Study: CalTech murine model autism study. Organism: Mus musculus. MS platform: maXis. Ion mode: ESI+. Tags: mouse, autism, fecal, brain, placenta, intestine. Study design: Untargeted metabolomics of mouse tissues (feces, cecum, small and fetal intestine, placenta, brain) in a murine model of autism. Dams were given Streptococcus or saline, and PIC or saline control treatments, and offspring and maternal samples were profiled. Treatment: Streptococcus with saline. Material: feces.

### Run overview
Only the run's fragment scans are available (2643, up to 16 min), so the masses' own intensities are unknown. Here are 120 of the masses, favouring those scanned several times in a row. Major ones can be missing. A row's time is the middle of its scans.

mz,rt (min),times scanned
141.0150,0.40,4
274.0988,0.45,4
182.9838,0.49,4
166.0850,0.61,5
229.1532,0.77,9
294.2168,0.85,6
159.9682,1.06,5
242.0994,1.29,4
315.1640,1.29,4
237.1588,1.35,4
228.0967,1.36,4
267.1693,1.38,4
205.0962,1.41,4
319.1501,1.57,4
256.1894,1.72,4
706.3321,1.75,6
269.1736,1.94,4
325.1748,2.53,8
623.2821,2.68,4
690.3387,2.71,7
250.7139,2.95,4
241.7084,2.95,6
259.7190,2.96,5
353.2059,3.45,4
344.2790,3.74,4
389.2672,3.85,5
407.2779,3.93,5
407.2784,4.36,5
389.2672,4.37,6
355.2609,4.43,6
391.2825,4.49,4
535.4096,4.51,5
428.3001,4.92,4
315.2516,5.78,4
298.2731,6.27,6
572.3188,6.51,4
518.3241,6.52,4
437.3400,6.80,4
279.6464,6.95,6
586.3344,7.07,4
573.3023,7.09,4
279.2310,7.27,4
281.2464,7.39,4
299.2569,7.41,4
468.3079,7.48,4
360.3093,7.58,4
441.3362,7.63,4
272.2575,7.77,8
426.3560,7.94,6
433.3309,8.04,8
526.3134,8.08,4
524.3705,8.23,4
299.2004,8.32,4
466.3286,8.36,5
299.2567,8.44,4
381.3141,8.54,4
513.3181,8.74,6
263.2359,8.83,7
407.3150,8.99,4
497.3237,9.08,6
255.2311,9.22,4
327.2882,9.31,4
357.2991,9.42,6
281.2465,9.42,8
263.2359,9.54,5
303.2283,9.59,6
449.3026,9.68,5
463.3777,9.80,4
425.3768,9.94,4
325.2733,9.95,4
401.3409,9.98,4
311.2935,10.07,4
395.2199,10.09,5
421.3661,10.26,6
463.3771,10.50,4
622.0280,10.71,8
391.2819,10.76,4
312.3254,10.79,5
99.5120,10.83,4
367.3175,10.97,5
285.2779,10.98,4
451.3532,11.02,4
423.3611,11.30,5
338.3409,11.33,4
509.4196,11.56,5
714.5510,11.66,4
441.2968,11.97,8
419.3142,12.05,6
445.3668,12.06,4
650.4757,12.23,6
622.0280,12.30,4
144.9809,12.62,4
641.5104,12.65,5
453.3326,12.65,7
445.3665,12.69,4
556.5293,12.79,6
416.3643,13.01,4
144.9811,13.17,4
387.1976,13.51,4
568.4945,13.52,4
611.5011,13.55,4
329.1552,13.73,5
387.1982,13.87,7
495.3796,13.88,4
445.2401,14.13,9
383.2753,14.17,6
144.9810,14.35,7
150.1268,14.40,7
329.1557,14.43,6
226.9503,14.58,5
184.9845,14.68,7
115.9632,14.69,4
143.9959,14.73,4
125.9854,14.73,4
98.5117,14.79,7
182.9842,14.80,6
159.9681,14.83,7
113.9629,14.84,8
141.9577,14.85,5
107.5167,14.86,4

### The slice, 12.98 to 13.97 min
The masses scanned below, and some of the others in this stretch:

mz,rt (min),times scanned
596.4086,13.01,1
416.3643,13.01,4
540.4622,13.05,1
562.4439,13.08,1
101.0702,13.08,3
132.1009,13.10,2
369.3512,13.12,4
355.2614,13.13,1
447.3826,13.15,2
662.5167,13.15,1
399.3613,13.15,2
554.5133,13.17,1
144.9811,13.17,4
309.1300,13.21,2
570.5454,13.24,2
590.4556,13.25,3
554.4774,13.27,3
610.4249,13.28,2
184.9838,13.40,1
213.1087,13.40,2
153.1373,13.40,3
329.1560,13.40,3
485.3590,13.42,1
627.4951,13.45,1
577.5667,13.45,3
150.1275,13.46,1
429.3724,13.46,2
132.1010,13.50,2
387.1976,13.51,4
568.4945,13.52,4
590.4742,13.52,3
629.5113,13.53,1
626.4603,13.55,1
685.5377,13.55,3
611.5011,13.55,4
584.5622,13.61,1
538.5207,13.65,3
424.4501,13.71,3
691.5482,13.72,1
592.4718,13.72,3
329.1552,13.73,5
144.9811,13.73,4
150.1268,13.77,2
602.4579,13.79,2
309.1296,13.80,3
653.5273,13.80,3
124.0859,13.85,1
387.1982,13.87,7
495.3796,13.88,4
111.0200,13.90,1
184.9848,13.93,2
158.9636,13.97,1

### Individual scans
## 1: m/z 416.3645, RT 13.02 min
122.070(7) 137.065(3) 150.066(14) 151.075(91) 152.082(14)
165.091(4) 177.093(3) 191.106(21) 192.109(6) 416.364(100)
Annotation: Small ions: 122.070 C6H8N3+. Ranked ion formulas (unconfirmed): C24H51NO2P+, score 0.10. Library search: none.

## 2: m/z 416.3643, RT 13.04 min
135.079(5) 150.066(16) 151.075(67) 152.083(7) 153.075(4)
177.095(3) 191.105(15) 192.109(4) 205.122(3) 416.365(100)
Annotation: Ranked ion formulas (unconfirmed): C24H51NO2P+, score 0.12. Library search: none.

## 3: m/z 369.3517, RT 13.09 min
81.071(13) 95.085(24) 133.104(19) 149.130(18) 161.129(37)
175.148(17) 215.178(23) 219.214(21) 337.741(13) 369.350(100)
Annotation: The ion is C27H45+. This scan alone may not settle the call.

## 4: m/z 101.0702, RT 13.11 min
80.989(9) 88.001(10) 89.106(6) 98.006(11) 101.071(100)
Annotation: Tentative composition C4H9N2O+.

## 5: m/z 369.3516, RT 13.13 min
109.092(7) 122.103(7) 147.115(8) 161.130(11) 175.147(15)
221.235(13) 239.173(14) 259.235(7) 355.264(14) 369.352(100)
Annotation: Small ions: 147.115 C11H15+. No confident formula. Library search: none.

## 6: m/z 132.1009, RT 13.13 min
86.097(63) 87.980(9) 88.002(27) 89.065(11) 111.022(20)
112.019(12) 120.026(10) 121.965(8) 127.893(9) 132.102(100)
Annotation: The ion is C6H14NO2+. This scan alone may not settle the call.

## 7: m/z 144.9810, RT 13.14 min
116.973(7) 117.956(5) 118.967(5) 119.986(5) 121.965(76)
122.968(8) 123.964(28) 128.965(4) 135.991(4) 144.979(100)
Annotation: Reads as inorganic or metal-containing ion. Confidence 0.80.

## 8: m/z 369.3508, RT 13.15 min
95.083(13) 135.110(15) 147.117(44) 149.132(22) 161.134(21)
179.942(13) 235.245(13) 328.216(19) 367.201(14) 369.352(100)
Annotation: Small ions: 149.132 C11H17+, 147.117 C11H15+. No confident formula. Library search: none.

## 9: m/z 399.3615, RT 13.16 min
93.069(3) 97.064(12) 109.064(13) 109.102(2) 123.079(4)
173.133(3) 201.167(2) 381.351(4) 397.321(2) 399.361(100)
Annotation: Ion C28H47O+, likely [M+H]+ of C28H46O; structure open.

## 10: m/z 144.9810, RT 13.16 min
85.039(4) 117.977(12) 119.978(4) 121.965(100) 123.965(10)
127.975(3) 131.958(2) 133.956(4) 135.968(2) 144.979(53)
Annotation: Reads as inorganic or metal-containing ion. Confidence 0.80.

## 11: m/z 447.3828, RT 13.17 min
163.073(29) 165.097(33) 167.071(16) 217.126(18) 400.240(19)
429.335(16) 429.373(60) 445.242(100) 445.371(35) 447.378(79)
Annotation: Tentative composition C29H51O3+.

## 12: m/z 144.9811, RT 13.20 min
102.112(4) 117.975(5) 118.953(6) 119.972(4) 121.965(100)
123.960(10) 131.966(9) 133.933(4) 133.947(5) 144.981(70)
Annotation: Reads as inorganic or metal-containing ion. Confidence 0.80.

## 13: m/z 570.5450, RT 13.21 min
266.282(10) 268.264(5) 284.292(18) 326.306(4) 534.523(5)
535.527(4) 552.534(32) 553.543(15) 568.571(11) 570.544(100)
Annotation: Lipid Cer 35:0;O3 (C35H71NO4, [M+H]+); chains and positions are not fixed. Confidence 0.93.
Annotated peaks:
266.282 C18H36N+
284.292 C18H38NO+
534.523 C35H68NO2+
552.534 C35H70NO3+
570.544 precursor

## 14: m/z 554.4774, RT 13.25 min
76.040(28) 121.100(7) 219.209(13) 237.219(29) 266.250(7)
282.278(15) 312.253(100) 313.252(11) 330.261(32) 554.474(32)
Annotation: Ion C33H64NO5+, likely [M+H]+ of C33H63NO5; structure open. Confidence 0.95.
Annotated peaks:
76.040 C2H6NO2+
121.100 C9H13+
219.209 C16H27+
237.219 C16H29O+
282.278 C18H36NO+
312.253 C18H34NO3+
330.261 C18H36NO4+
554.474 precursor
Candidates for C33H63NO5 [M+H]+, with the chance of each:
Topostin B-553, CCCCCCCCCCCCCC(CC(=O)NCC(=O)O)OC(=O)CCCCCCCCCCCC(C)C 0.17
CC(C)CCCCCCCCCCCC(=O)OC(CCCCCCCCCCC(C)C)CC(=O)NCC(=O)O 0.14
other 0.69

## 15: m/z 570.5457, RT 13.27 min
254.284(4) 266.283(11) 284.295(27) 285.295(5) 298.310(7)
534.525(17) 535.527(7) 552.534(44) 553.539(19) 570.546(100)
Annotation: Tentatively the lipid Cer 35:0;O3 (C35H71NO4, [M+H]+). Confidence 0.51.
Annotated peaks:
254.284 C17H36N+
266.283 C18H36N+
284.295 C18H38NO+
298.310 C19H40NO+
552.534 C35H70NO3+
570.546 precursor

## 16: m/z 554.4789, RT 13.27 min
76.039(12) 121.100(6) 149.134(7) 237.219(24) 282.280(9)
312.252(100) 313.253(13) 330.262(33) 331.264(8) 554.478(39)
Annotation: Ion C33H64NO5+, likely [M+H]+ of C33H63NO5; structure open. Confidence 0.95. Class: Carboxylic acids and derivatives.
Annotated peaks:
76.039 C2H6NO2+
121.100 C9H13+
237.219 C16H29O+
312.252 C18H34NO3+
330.262 C18H36NO4+
554.478 precursor
Candidates for C33H63NO5 [M+H]+, with the chance of each:
Topostin B-553, CCCCCCCCCCCCCC(CC(=O)NCC(=O)O)OC(=O)CCCCCCCCCCCC(C)C 0.17
CC(C)CCCCCCCCCCCC(=O)OC(CCCCCCCCCCC(C)C)CC(=O)NCC(=O)O 0.14
other 0.69

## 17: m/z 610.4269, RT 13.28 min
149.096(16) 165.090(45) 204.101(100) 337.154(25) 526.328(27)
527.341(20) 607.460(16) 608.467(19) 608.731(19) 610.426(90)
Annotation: No confident formula. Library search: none.

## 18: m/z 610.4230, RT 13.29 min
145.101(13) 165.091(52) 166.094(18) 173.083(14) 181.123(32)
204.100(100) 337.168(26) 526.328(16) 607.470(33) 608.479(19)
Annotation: Small ions: 145.101 C11H13+. No confident formula. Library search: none.

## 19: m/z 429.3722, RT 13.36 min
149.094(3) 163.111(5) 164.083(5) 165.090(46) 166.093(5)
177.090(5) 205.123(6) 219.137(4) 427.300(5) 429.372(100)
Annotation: Ion C29H49O2+, likely [M+H]+ of C29H48O2; structure open. Confidence 0.73.
Annotated peaks:
163.111 C11H15O+
164.083 C10H12O2+•
165.090 C10H13O2+
177.090 C11H13O2+
219.137 C14H19O2+
429.372 precursor

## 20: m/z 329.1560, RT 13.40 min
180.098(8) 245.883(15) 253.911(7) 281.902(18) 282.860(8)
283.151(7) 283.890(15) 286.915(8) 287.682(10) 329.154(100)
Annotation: Mass differences fit CH2O2 to 283.151. No confident formula. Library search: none.

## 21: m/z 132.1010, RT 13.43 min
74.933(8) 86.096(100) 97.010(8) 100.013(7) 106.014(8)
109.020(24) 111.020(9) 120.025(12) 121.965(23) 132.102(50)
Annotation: Ion C6H14NO2+, likely [M+H]+ of C6H13NO2; structure open. Confidence 0.79. Class: Carboxylic acids and derivatives.
Annotated peaks:
86.096 C5H12N+
132.102 precursor
Candidates for C6H13NO2 [M+H]+, with the chance of each:
Leucine, CC(C)CC(N)C(=O)O 0.09
Isoleucine, CCC(C)C(N)C(=O)O 0.04
other 0.87

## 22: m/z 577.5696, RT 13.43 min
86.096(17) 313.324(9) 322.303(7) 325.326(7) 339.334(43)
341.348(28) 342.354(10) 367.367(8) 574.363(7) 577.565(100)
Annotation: Small ions: 86.096 C5H12N+. No confident formula. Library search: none.

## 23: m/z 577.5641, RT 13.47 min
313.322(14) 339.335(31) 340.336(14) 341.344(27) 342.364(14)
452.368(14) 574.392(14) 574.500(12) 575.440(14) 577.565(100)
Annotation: No confident formula. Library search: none.

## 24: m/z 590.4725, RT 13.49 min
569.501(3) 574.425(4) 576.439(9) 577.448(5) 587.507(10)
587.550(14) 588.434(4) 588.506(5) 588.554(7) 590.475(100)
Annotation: The ion is C34H65NNaO5+. This ion alone may not settle the call.

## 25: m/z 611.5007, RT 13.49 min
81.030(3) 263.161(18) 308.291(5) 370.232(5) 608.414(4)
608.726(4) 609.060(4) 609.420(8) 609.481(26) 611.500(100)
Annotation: Tentative composition C40H67O4+. This scan alone may not settle the call.

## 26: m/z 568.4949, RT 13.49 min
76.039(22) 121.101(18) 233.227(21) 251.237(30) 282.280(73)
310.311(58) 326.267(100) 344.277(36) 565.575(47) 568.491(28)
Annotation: Tentative composition C34H66NO5+. This scan alone may not settle the call.

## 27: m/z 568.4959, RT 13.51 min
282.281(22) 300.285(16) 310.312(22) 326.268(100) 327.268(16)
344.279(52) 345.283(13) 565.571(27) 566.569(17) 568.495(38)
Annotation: No confident formula. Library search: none.

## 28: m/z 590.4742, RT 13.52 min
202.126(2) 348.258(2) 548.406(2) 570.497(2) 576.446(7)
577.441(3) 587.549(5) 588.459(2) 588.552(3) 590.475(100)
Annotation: The ion is C34H65NNaO5+. This ion alone may not settle the call.

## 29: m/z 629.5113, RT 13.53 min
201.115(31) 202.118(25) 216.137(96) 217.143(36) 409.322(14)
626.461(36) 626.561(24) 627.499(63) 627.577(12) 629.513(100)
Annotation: Tentative composition C40H69O5+. This ion alone may not settle the call.

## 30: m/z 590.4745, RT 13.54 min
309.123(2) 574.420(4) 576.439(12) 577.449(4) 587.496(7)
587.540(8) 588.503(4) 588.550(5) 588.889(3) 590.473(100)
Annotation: The ion is C34H65NNaO5+. This ion alone may not settle the call.

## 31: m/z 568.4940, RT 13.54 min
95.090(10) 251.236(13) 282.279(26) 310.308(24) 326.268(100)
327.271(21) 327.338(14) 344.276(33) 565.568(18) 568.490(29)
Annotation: Tentative composition C34H66NO5+. This scan alone may not settle the call. Confidence 0.89.
Annotated peaks:
251.236 C17H31O+
282.279 C18H36NO+
310.308 C20H40NO+
326.268 C19H36NO3+
344.276 C19H38NO4+
568.490 precursor

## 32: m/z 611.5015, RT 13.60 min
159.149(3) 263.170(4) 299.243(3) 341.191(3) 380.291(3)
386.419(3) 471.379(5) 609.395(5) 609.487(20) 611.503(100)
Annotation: Tentative composition C40H67O4+.

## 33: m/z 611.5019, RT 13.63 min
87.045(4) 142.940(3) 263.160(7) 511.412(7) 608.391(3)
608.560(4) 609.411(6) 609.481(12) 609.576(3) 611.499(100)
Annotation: Tentative composition C40H67O4+. This scan alone may not settle the call.

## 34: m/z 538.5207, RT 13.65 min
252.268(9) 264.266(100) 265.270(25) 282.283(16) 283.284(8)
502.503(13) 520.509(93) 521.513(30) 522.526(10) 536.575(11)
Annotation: Mass differences fit H2O to 520.509. Ranked ion formulas (unconfirmed): C34H68NO3+, score 0.83. Top candidate: [M+H]+ of C34H67NO3. Under C34H68NO3+: fragments: 520.509 C34H66NO2+, 264.266 C18H34N+, 252.268 C17H34N+. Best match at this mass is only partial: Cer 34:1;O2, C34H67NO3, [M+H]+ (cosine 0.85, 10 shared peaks).

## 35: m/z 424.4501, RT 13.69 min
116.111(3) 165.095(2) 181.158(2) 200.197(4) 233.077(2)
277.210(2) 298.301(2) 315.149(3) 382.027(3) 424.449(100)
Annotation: Tentative composition C28H58NO+. This scan alone may not settle the call.

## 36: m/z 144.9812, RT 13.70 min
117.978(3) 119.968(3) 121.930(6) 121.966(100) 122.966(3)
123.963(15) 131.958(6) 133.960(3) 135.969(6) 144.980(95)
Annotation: Reads as inorganic or metal-containing ion. Confidence 0.80.

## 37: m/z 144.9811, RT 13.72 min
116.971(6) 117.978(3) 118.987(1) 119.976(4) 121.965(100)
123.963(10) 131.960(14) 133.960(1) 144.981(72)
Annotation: Reads as inorganic or metal-containing ion. Confidence 0.80.

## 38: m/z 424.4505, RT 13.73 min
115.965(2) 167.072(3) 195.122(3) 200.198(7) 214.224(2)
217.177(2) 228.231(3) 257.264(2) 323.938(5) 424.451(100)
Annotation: Tentative composition C28H58NO+. This scan alone may not settle the call.

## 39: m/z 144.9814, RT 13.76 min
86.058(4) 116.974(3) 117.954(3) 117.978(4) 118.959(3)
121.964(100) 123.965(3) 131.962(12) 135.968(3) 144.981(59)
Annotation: Reads as inorganic or metal-containing ion. Confidence 0.80.

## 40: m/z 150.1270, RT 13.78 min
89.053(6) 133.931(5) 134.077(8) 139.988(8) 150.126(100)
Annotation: Tentative composition C10H16N+.

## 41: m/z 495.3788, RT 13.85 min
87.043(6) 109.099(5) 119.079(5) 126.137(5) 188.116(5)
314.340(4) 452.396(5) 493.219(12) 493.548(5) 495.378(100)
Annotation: Small ions: 87.043 C4H7O2+. No confident formula. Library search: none.

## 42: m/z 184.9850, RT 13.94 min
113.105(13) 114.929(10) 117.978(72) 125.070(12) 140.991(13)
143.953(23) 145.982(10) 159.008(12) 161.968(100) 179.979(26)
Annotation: Reads as inorganic or metal-containing ion. Confidence 0.80.

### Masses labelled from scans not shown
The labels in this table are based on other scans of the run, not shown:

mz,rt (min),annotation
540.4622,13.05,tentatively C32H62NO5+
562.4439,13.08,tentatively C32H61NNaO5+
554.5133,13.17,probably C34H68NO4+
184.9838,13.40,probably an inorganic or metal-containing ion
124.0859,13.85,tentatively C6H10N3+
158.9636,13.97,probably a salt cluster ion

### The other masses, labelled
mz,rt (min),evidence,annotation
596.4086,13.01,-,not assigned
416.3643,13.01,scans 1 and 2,not assigned
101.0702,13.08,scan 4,tentatively C4H9N2O+
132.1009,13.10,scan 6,probably C6H14NO2+
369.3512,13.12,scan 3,probably C27H45+
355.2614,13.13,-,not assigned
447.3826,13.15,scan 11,tentatively C29H51O3+
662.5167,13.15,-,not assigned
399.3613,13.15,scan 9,probably C28H46O [M+H]+
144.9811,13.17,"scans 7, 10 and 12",probably an inorganic or metal-containing ion
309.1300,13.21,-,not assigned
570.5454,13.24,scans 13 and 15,"Cer 35:0;O3, C35H71NO4 [M+H]+"
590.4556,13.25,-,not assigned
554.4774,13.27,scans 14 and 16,probably C33H63NO5 [M+H]+
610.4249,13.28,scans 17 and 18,not assigned
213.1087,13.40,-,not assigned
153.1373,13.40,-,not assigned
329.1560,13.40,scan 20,not assigned
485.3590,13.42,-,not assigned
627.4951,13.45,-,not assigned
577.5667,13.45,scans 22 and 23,not assigned
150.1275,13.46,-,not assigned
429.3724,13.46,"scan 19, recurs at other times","probably C29H48O2 [M+H]+ (perhaps background, or a peak's tail)"
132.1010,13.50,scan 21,probably C6H13NO2 [M+H]+
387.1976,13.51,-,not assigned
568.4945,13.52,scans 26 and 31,tentatively C34H66NO5+
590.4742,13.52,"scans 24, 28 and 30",probably C34H65NNaO5+
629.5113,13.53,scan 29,tentatively C40H69O5+
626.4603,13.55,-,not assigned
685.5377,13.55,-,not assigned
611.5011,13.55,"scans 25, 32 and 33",tentatively C40H67O4+
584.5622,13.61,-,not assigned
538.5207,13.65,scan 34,not assigned
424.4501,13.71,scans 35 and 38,tentatively C28H58NO+
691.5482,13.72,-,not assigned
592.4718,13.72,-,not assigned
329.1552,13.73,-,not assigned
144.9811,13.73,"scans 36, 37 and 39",probably an inorganic or metal-containing ion
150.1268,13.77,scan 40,tentatively C10H16N+
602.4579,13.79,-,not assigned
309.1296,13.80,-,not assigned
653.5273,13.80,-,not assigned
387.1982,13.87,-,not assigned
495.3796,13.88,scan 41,not assigned
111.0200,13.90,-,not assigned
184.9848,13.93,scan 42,probably an inorganic or metal-containing ion